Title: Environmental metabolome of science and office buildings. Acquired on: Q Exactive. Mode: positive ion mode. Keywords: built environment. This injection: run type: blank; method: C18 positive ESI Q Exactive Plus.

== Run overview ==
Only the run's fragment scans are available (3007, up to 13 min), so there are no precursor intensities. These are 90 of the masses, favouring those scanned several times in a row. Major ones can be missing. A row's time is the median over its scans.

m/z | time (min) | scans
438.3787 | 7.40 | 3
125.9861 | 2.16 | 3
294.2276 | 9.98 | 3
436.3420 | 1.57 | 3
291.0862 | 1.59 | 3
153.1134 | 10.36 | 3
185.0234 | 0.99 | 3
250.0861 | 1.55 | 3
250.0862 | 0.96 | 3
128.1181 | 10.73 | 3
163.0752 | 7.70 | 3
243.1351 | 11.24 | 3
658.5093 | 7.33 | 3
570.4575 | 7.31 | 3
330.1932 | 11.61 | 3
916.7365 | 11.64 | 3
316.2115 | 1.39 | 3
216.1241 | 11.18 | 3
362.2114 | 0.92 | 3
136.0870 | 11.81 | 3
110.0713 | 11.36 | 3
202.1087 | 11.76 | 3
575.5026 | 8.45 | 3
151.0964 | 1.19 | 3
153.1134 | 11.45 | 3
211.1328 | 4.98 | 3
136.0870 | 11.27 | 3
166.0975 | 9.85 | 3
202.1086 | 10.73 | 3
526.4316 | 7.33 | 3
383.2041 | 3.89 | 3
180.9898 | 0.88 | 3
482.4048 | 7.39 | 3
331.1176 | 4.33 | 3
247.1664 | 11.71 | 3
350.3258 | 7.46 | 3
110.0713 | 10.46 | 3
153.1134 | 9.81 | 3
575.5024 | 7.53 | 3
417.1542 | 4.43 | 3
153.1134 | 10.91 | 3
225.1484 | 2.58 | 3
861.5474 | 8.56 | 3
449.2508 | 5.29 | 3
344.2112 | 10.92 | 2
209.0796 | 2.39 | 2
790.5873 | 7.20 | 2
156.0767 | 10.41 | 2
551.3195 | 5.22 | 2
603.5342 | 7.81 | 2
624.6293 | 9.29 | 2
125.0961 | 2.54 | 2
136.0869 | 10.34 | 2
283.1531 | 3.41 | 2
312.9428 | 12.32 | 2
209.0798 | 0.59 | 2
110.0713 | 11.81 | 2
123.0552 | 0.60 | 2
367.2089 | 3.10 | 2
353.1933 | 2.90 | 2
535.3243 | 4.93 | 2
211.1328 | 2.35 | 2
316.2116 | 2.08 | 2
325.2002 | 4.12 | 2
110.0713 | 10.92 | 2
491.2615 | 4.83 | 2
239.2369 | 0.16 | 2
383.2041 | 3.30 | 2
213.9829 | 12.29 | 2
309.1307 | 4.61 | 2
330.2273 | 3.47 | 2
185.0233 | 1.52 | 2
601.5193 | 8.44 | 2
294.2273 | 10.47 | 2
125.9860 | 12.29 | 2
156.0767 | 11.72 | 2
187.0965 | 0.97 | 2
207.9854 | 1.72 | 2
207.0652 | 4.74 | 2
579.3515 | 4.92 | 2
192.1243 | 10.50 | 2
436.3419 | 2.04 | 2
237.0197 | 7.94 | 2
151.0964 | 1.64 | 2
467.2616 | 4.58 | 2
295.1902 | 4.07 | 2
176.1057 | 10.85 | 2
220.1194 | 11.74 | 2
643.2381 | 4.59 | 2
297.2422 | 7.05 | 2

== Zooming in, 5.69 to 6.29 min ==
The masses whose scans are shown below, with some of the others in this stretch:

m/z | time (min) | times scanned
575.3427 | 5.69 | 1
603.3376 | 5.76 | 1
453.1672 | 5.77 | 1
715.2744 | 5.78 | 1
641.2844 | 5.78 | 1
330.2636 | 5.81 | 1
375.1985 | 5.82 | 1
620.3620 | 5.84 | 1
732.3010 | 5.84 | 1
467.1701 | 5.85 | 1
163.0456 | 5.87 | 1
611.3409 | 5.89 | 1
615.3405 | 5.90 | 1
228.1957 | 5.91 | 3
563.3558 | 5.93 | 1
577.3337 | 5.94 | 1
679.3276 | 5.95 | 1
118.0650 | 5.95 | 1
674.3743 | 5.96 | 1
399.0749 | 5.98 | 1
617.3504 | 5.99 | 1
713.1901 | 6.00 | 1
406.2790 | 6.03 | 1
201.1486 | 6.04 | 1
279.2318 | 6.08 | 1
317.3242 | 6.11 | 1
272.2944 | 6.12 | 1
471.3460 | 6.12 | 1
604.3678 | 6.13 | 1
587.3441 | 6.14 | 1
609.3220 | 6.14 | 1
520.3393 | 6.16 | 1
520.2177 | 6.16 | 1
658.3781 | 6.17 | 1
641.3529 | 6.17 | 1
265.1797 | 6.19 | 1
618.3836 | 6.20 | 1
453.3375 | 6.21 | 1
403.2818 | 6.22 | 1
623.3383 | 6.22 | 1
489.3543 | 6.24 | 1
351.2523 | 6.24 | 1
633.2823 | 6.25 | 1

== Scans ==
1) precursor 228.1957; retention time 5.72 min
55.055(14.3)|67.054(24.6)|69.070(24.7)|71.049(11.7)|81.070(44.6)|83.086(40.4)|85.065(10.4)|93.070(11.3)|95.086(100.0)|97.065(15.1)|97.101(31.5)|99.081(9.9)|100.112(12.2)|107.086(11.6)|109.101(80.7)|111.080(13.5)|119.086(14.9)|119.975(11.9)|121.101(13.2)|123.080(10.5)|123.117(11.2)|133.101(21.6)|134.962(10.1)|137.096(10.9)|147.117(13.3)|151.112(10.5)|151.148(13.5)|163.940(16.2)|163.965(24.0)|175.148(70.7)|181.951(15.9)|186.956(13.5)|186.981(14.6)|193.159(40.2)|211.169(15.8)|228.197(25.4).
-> Ion formula C13H26NO2+; adduct and structure open. (p = 1.00). Class: Fatty Acyls.
Peak assignments: 228.197 precursor; 211.169 C13H23O2+ (loss of NH3); 193.159 C13H21O+ (loss of H2O + NH3); 175.148 C13H19+ (loss of 2 H2O + NH3); 151.148 C11H19+ (loss of C2H7NO2); 151.112 C10H15O+; 147.117 C11H15+; 133.101 C10H13+; 123.117 C9H15+; 123.080 C8H11O+; 119.086 C9H11+; 111.080 C7H11O+; 109.101 C8H13+; 107.086 C8H11+; 100.112 C6H14N+; 99.081 C6H11O+; 97.101 C7H13+; 97.065 C6H9O+; 95.086 C7H11+; 93.070 C7H9+; 85.065 C5H9O+; 83.086 C6H11+; 81.070 C6H9+; 71.049 C4H7O+; 69.070 C5H9+; 67.054 C5H7+; 55.055 C4H7+

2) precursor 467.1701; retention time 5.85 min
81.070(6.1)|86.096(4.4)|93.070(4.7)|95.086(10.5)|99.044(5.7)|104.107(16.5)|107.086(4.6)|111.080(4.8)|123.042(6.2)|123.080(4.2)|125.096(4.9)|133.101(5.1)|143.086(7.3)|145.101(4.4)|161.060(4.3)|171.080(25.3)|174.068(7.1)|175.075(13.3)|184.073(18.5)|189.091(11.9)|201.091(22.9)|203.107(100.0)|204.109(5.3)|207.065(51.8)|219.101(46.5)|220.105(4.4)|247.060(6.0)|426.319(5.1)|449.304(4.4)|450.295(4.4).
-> Formula only (level 4): ion C26H27O8+; adduct uncertain.
Peak assignments: 247.060 C13H11O5+; 219.101 C13H15O3+; 207.065 C11H11O4+; 203.107 C13H15O2+; 201.091 C13H13O2+; 189.091 C12H13O2+; 175.075 C11H11O2+; 171.080 C12H11O+; 161.060 C10H9O2+; 145.101 C11H13+; 143.086 C11H11+; 133.101 C10H13+; 125.096 C8H13O+; 123.080 C8H11O+; 111.080 C7H11O+; 107.086 C8H11+; 99.044 C5H7O2+; 95.086 C7H11+; 93.070 C7H9+; 81.070 C6H9+

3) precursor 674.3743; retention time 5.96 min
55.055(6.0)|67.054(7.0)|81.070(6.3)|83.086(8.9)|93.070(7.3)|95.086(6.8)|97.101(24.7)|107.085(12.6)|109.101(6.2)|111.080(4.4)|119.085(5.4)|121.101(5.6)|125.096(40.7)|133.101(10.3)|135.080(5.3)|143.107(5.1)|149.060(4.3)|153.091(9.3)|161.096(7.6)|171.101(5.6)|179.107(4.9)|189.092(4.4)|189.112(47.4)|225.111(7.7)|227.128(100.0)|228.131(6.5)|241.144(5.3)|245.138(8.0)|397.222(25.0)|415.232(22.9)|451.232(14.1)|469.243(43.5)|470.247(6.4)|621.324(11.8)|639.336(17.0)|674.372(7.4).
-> Ion formula C33H56NO13+; adduct and structure open. This ion alone may not settle the call. (p = 0.90).
Peak assignments: 674.372 precursor; 639.336 C33H51O12+ (loss of H2O + NH3); 469.243 C24H37O9+; 451.232 C24H35O8+; 415.232 C21H35O8+; 397.222 C21H33O7+; 245.138 C12H21O5+; 241.144 C13H21O4+; 227.128 C12H19O4+; 225.111 C12H17O4+; 189.112 C9H17O4+; 189.092 C12H13O2+; 179.107 C11H15O2+; 171.101 C9H15O3+; 161.096 C11H13O+; 153.091 C9H13O2+; 149.060 C9H9O2+; 143.107 C8H15O2+; 135.080 C9H11O+; 133.101 C10H13+; 125.096 C8H13O+; 119.085 C9H11+; 111.080 C7H11O+; 109.101 C8H13+; 107.085 C8H11+; 97.101 C7H13+; 95.086 C7H11+; 93.070 C7H9+; 83.086 C6H11+; 81.070 C6H9+; 67.054 C5H7+; 55.055 C4H7+

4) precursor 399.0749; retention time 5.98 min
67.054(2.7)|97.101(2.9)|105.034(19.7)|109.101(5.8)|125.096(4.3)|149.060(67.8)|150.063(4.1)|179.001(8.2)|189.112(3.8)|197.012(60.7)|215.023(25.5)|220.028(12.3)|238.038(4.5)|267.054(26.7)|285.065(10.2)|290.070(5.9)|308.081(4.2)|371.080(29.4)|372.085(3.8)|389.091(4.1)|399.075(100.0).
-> Losses from the precursor: CO to 371.080. By mass alone: 125.096 C8H13O+, 109.101 C8H13+. No formula scored well. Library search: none.

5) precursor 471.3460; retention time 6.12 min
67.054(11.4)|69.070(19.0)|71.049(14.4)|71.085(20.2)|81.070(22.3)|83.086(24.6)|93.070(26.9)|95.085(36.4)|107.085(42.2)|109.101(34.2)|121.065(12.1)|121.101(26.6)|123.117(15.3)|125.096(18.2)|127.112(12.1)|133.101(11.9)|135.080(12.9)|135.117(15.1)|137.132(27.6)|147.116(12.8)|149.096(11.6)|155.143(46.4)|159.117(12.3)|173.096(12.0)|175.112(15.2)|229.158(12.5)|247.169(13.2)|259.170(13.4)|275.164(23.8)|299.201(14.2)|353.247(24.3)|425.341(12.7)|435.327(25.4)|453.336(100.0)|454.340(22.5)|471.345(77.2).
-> Ion formula C30H47O4+; adduct and structure open. (p = 1.00).
Peak assignments: 471.345 precursor; 453.336 C30H45O3+ (loss of H2O); 435.327 C30H43O2+ (loss of 2 H2O); 425.341 C29H45O2+ (loss of CH2O2); 353.247 C24H33O2+; 299.201 C20H27O2+; 275.164 C17H23O3+; 259.170 C17H23O2+; 247.169 C16H23O2+; 229.158 C16H21O+; 175.112 C12H15O+; 173.096 C12H13O+; 159.117 C12H15+; 155.143 C10H19O+; 149.096 C10H13O+; 147.116 C11H15+; 137.132 C10H17+; 135.117 C10H15+; 135.080 C9H11O+; 133.101 C10H13+; 127.112 C8H15O+; 125.096 C8H13O+; 123.117 C9H15+; 121.065 C8H9O+; 109.101 C8H13+; 107.085 C8H11+; 95.085 C7H11+; 93.070 C7H9+; 83.086 C6H11+; 81.070 C6H9+; 71.085 C5H11+; 71.049 C4H7O+; 69.070 C5H9+; 67.054 C5H7+

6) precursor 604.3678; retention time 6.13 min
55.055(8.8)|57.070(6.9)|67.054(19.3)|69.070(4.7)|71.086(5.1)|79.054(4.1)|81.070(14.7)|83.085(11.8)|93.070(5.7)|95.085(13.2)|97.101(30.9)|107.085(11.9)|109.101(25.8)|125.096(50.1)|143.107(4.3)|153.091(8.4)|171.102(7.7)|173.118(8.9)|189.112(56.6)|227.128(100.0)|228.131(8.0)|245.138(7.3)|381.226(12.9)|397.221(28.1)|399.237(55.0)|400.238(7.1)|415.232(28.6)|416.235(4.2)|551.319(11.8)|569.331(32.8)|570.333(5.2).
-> Best ion formula, uncertain: C30H54NO11+.
Peak assignments: 569.331 C30H49O10+ (loss of H2O + NH3); 551.319 C30H47O9+ (loss of 2 H2O + NH3); 415.232 C21H35O8+; 399.237 C21H35O7+; 397.221 C21H33O7+; 381.226 C21H33O6+; 245.138 C12H21O5+; 227.128 C12H19O4+; 189.112 C9H17O4+; 173.118 C9H17O3+; 171.102 C9H15O3+; 153.091 C9H13O2+; 143.107 C8H15O2+; 125.096 C8H13O+; 109.101 C8H13+; 107.085 C8H11+; 97.101 C7H13+; 95.085 C7H11+; 93.070 C7H9+; 83.085 C6H11+; 81.070 C6H9+; 79.054 C6H7+; 71.086 C5H11+; 69.070 C5H9+; 67.054 C5H7+; 57.070 C4H9+; 55.055 C4H7+

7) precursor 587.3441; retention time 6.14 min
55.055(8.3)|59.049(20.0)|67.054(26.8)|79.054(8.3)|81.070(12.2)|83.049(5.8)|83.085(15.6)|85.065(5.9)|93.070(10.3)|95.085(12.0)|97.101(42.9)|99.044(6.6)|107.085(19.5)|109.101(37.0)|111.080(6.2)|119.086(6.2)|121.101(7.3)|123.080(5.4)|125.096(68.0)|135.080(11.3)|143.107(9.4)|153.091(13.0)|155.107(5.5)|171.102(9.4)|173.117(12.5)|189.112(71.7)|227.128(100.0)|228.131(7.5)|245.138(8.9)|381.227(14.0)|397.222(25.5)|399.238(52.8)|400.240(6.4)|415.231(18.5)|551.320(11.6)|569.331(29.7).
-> Best ion formula, uncertain: C30H51O11+.
Peak assignments: 569.331 C30H49O10+ (loss of H2O); 551.320 C30H47O9+ (loss of 2 H2O); 415.231 C21H35O8+; 399.238 C21H35O7+; 397.222 C21H33O7+; 381.227 C21H33O6+; 245.138 C12H21O5+; 227.128 C12H19O4+; 189.112 C9H17O4+; 173.117 C9H17O3+; 171.102 C9H15O3+; 155.107 C9H15O2+; 153.091 C9H13O2+; 143.107 C8H15O2+; 135.080 C9H11O+; 125.096 C8H13O+; 123.080 C8H11O+; 119.086 C9H11+; 111.080 C7H11O+; 109.101 C8H13+; 107.085 C8H11+; 99.044 C5H7O2+; 97.101 C7H13+; 95.085 C7H11+; 93.070 C7H9+; 85.065 C5H9O+; 83.085 C6H11+; 83.049 C5H7O+; 81.070 C6H9+; 79.054 C6H7+; 67.054 C5H7+; 59.049 C3H7O+; 55.055 C4H7+

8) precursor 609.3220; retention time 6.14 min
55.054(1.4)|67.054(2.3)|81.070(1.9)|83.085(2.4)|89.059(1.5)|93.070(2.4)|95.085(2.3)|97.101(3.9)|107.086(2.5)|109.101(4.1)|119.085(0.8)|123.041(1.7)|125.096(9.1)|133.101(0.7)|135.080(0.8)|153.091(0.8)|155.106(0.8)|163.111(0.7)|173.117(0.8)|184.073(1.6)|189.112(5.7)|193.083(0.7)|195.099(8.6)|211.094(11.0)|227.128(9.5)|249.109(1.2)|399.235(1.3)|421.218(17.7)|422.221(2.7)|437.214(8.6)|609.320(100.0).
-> By mass alone: 125.096 C8H13O+, 109.101 C8H13+, 107.086 C8H11+, 97.101 C7H13+, 95.085 C7H11+, 93.070 C7H9+, 89.059 C4H9O2+, 83.085 C6H11+, 81.070 C6H9+, 67.054 C5H7+, 55.054 C4H7+. No formula scored well. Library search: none.

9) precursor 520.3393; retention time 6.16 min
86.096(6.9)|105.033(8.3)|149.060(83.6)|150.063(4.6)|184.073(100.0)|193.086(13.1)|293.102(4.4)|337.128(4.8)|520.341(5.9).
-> Likely formula C26H50NO7P ([M+H]+, ion C26H51NO7P+). (p = 0.90). Class: Glycerophospholipids.
Peak assignments: 520.341 precursor; 193.086 C11H13O3+; 184.073 C5H15NO4P+; 149.060 C9H9O2+; 105.033 C7H5O+; 86.096 C5H12N+

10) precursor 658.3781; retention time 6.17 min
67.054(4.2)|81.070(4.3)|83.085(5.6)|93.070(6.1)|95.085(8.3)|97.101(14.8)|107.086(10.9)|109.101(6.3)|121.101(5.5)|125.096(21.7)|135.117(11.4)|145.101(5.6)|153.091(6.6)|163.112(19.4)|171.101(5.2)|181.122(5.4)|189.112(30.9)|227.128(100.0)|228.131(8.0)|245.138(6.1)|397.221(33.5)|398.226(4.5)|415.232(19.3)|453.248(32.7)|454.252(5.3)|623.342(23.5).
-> Best ion formula, uncertain: C33H56NO12+. This ion alone may not settle the call. (p = 0.79).
Peak assignments: 623.342 C33H51O11+ (loss of H2O + NH3); 453.248 C24H37O8+; 415.232 C21H35O8+; 397.221 C21H33O7+; 245.138 C12H21O5+; 227.128 C12H19O4+; 189.112 C9H17O4+; 181.122 C11H17O2+; 171.101 C9H15O3+; 163.112 C11H15O+; 153.091 C9H13O2+; 145.101 C11H13+; 135.117 C10H15+; 125.096 C8H13O+; 109.101 C8H13+; 107.086 C8H11+; 97.101 C7H13+; 95.085 C7H11+; 93.070 C7H9+; 83.085 C6H11+; 81.070 C6H9+; 67.054 C5H7+

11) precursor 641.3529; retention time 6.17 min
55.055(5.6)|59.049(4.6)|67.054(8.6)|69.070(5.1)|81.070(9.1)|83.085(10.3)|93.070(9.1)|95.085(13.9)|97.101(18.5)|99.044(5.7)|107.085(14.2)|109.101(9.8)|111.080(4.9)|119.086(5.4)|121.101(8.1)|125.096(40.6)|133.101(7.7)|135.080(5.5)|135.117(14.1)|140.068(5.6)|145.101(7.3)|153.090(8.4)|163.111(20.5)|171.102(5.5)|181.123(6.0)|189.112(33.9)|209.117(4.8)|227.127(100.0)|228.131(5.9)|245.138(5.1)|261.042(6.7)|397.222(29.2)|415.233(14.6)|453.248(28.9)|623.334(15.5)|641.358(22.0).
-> Likely formula C33H52O12 ([M+H]+, ion C33H53O12+). (p = 0.86).
Peak assignments: 641.358 precursor; 453.248 C24H37O8+; 415.233 C21H35O8+; 397.222 C21H33O7+; 245.138 C12H21O5+; 227.127 C12H19O4+; 209.117 C12H17O3+; 189.112 C9H17O4+; 181.123 C11H17O2+; 171.102 C9H15O3+; 163.111 C11H15O+; 153.090 C9H13O2+; 145.101 C11H13+; 135.117 C10H15+; 135.080 C9H11O+; 133.101 C10H13+; 125.096 C8H13O+; 119.086 C9H11+; 111.080 C7H11O+; 109.101 C8H13+; 107.085 C8H11+; 99.044 C5H7O2+; 97.101 C7H13+; 95.085 C7H11+; 93.070 C7H9+; 83.085 C6H11+; 81.070 C6H9+; 69.070 C5H9+; 67.054 C5H7+; 59.049 C3H7O+; 55.055 C4H7+

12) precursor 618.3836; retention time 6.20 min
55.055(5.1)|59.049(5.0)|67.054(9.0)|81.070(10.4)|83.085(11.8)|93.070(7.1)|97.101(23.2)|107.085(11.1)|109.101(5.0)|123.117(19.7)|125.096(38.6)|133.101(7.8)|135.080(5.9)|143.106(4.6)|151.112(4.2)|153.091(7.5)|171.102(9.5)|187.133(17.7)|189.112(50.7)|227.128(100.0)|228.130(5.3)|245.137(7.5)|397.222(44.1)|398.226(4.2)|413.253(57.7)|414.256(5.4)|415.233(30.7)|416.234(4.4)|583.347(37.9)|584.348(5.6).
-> Best ion formula, uncertain: C31H56NO11+.
Peak assignments: 583.347 C31H51O10+ (loss of H2O + NH3); 415.233 C21H35O8+; 413.253 C22H37O7+; 397.222 C21H33O7+; 227.128 C12H19O4+; 189.112 C9H17O4+; 187.133 C10H19O3+; 171.102 C9H15O3+; 153.091 C9H13O2+; 151.112 C10H15O+; 143.106 C8H15O2+; 135.080 C9H11O+; 133.101 C10H13+; 125.096 C8H13O+; 123.117 C9H15+; 109.101 C8H13+; 107.085 C8H11+; 97.101 C7H13+; 93.070 C7H9+; 83.085 C6H11+; 81.070 C6H9+; 67.054 C5H7+; 59.049 C3H7O+; 55.055 C4H7+

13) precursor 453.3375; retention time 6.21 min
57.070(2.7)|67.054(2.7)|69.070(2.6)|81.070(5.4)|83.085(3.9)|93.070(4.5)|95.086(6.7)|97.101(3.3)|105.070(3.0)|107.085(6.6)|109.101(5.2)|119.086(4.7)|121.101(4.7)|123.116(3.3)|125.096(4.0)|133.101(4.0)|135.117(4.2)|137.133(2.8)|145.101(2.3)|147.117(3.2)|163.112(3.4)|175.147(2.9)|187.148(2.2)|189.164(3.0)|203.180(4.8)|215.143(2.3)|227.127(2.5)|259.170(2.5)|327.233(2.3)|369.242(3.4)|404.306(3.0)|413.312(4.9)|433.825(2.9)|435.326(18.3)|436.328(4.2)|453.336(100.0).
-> Best ion formula, uncertain: C30H45O3+. (p = 0.58).
Peak assignments: 453.336 precursor; 435.326 C30H43O2+ (loss of H2O); 404.306 C29H40O+•; 369.242 C24H33O3+ (loss of C6H12); 327.233 C22H31O2+; 259.170 C17H23O2+; 215.143 C15H19O+; 203.180 C15H23+; 189.164 C14H21+; 187.148 C14H19+; 175.147 C13H19+; 163.112 C11H15O+; 147.117 C11H15+; 145.101 C11H13+; 137.133 C10H17+; 135.117 C10H15+; 133.101 C10H13+; 125.096 C8H13O+; 123.116 C9H15+; 119.086 C9H11+; 109.101 C8H13+; 107.085 C8H11+; 105.070 C8H9+; 97.101 C7H13+; 95.086 C7H11+; 93.070 C7H9+; 83.085 C6H11+; 81.070 C6H9+; 69.070 C5H9+; 67.054 C5H7+; 57.070 C4H9+

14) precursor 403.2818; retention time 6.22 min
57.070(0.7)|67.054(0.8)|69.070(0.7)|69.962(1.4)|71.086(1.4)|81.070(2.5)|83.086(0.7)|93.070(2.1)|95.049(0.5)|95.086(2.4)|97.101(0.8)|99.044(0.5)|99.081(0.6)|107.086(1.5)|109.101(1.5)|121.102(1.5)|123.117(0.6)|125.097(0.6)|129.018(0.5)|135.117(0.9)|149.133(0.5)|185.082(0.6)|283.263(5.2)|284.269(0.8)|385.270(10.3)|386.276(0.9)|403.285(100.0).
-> Losses from the precursor: H2O to 385.270. By mass alone: 149.133 C11H17+, 123.117 C9H15+, 109.101 C8H13+, 107.086 C8H11+, 99.081 C6H11O+, 97.101 C7H13+, 95.086 C7H11+, 93.070 C7H9+, 83.086 C6H11+, 81.070 C6H9+, 71.086 C5H11+, 69.070 C5H9+, 67.054 C5H7+, 57.070 C4H9+. Formula candidates: C23H40NaO4+ 0.19. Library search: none.

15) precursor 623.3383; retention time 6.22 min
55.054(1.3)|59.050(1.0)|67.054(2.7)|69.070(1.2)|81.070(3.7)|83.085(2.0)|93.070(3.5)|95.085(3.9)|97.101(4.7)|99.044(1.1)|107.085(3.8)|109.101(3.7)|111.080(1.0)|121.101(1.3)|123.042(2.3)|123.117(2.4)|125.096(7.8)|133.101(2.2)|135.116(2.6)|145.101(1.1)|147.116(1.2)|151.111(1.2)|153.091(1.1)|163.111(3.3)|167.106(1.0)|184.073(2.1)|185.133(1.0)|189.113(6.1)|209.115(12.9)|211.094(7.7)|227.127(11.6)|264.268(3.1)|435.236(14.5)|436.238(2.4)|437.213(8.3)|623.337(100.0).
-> Likely formula C31H52O11 ([M+Na]+, ion C31H52NaO11+). (p = 0.80).
Peak assignments: 623.337 precursor; 437.213 C21H34NaO8+; 435.236 C22H36NaO7+; 227.127 C12H19O4+; 211.094 C9H16NaO4+; 209.115 C10H18NaO3+; 189.113 C9H17O4+; 185.133 C14H17+; 167.106 C10H15O2+; 163.111 C11H15O+; 153.091 C9H13O2+; 151.111 C10H15O+; 147.116 C11H15+; 145.101 C11H13+; 135.116 C10H15+; 133.101 C10H13+; 125.096 C8H13O+; 123.117 C9H15+; 123.042 C5H8NaO2+; 111.080 C7H11O+; 109.101 C8H13+; 107.085 C8H11+; 99.044 C5H7O2+; 97.101 C7H13+; 95.085 C7H11+; 93.070 C7H9+; 83.085 C6H11+; 81.070 C6H9+; 69.070 C5H9+; 67.054 C5H7+; 59.050 C3H7O+; 55.054 C4H7+

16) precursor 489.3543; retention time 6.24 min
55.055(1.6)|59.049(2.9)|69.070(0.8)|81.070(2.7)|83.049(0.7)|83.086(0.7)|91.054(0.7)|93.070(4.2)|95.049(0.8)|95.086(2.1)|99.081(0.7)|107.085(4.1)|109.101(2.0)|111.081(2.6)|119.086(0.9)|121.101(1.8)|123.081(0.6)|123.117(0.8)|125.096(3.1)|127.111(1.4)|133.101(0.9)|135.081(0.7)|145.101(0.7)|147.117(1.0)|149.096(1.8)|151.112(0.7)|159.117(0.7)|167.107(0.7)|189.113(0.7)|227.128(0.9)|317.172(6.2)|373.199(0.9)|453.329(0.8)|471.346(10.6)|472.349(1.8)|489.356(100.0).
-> Likely formula C28H50O5 ([M+Na]+, ion C28H50NaO5+). (p = 0.76).
Peak assignments: 489.356 precursor; 317.172 C17H26NaO4+; 227.128 C12H19O4+; 189.113 C9H17O4+; 167.107 C10H15O2+; 159.117 C12H15+; 151.112 C10H15O+; 149.096 C10H13O+; 147.117 C11H15+; 145.101 C11H13+; 135.081 C9H11O+; 133.101 C10H13+; 127.111 C8H15O+; 125.096 C8H13O+; 123.117 C9H15+; 123.081 C8H11O+; 119.086 C9H11+; 111.081 C7H11O+; 109.101 C8H13+; 107.085 C8H11+; 99.081 C6H11O+; 95.086 C7H11+; 95.049 C6H7O+; 93.070 C7H9+; 91.054 C7H7+; 83.086 C6H11+; 83.049 C5H7O+; 81.070 C6H9+; 69.070 C5H9+; 59.049 C3H7O+; 55.055 C4H7+

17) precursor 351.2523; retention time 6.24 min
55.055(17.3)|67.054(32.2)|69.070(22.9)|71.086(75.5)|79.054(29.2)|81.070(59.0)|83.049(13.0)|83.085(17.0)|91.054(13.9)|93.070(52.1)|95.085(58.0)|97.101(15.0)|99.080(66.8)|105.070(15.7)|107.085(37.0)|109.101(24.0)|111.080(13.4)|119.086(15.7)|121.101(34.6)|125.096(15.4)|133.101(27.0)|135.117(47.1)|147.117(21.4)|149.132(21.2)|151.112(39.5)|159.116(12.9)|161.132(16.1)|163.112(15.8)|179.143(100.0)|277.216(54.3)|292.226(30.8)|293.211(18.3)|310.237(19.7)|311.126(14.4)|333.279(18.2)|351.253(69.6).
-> Ion formula C21H35O4+; adduct and structure open. (p = 1.00).
Peak assignments: 351.253 precursor; 293.211 C18H29O3+ (loss of C3H6O); 277.216 C18H29O2+ (loss of C3H6O2); 179.143 C12H19O+; 163.112 C11H15O+; 161.132 C12H17+; 159.116 C12H15+; 151.112 C10H15O+; 149.132 C11H17+; 147.117 C11H15+; 135.117 C10H15+; 133.101 C10H13+; 125.096 C8H13O+; 119.086 C9H11+; 111.080 C7H11O+; 109.101 C8H13+; 107.085 C8H11+; 105.070 C8H9+; 99.080 C6H11O+; 97.101 C7H13+; 95.085 C7H11+; 93.070 C7H9+; 91.054 C7H7+; 83.085 C6H11+; 83.049 C5H7O+; 81.070 C6H9+; 79.054 C6H7+; 71.086 C5H11+; 69.070 C5H9+; 67.054 C5H7+; 55.055 C4H7+

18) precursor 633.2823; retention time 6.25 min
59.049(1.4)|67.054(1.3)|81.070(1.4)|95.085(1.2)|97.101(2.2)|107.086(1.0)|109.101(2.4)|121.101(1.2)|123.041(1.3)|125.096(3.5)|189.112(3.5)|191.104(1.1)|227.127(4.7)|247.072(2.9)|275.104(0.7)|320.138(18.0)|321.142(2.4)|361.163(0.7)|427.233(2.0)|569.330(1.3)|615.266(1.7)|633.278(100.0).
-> By mass alone: 125.096 C8H13O+, 109.101 C8H13+, 107.086 C8H11+, 97.101 C7H13+, 95.085 C7H11+, 81.070 C6H9+, 67.054 C5H7+, 59.049 C3H7O+. No formula scored well. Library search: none.

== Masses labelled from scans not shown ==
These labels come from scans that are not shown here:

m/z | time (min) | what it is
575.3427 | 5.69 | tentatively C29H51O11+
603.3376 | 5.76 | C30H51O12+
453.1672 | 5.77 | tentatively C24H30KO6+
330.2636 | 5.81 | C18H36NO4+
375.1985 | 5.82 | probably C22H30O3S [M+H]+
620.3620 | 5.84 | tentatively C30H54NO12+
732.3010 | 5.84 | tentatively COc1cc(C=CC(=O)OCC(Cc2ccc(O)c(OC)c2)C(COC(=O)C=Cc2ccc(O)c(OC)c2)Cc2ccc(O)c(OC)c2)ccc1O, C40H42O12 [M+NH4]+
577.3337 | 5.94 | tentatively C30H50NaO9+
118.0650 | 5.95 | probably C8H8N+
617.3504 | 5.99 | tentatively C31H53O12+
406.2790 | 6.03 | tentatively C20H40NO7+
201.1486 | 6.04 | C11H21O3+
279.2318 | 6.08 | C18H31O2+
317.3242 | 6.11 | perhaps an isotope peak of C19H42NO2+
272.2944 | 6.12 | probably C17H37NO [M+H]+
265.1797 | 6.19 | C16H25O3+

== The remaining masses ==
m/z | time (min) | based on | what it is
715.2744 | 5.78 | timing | probably [M+H]+ of the molecule that gives 732.3010 (C40H42O12)
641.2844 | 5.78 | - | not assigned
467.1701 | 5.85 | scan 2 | C26H27O8+
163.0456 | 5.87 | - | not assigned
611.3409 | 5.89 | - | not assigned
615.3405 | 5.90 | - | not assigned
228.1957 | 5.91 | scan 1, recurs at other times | C13H26NO2+ (perhaps background, or a peak's tail)
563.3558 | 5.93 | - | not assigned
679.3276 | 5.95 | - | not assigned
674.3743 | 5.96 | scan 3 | probably C33H56NO13+
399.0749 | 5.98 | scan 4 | not assigned
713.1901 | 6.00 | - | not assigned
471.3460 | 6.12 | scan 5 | C30H47O4+
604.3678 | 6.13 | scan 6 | tentatively C30H54NO11+
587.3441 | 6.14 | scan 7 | tentatively C30H51O11+
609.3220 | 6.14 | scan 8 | not assigned
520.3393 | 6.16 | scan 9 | probably C26H50NO7P [M+H]+
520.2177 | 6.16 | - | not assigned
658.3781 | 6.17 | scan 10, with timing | probably [M+NH4]+ of the molecule that gives 641.3529 (C33H52O12)
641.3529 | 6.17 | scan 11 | probably C33H52O12 [M+H]+
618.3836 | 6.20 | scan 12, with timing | probably [M+NH4]+ of the molecule that gives 623.3383 (C31H52O11)
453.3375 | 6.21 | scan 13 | tentatively C30H45O3+
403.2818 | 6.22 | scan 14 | not assigned
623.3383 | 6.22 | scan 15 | probably C31H52O11 [M+Na]+
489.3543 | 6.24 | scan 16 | probably C28H50O5 [M+Na]+
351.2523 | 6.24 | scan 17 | C21H35O4+
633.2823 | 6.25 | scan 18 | not assigned

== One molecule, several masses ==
- At 5.84 min, 2 masses probably come from one molecule, tentatively COc1cc(C=CC(=O)OCC(Cc2ccc(O)c(OC)c2)C(COC(=O)C=Cc2ccc(O)c(OC)c2)Cc2ccc(O)c(OC)c2)ccc1O (C40H42O12): 732.3010 [M+NH4]+ and 715.2744 [M+H]+.
- At 6.17 min, 2 masses probably come from one molecule, C33H52O12: 641.3529 [M+H]+ and 658.3781 [M+NH4]+.
- At 6.22 min, 2 masses probably come from one molecule, C31H52O11: 623.3383 [M+Na]+ and 618.3836 [M+NH4]+.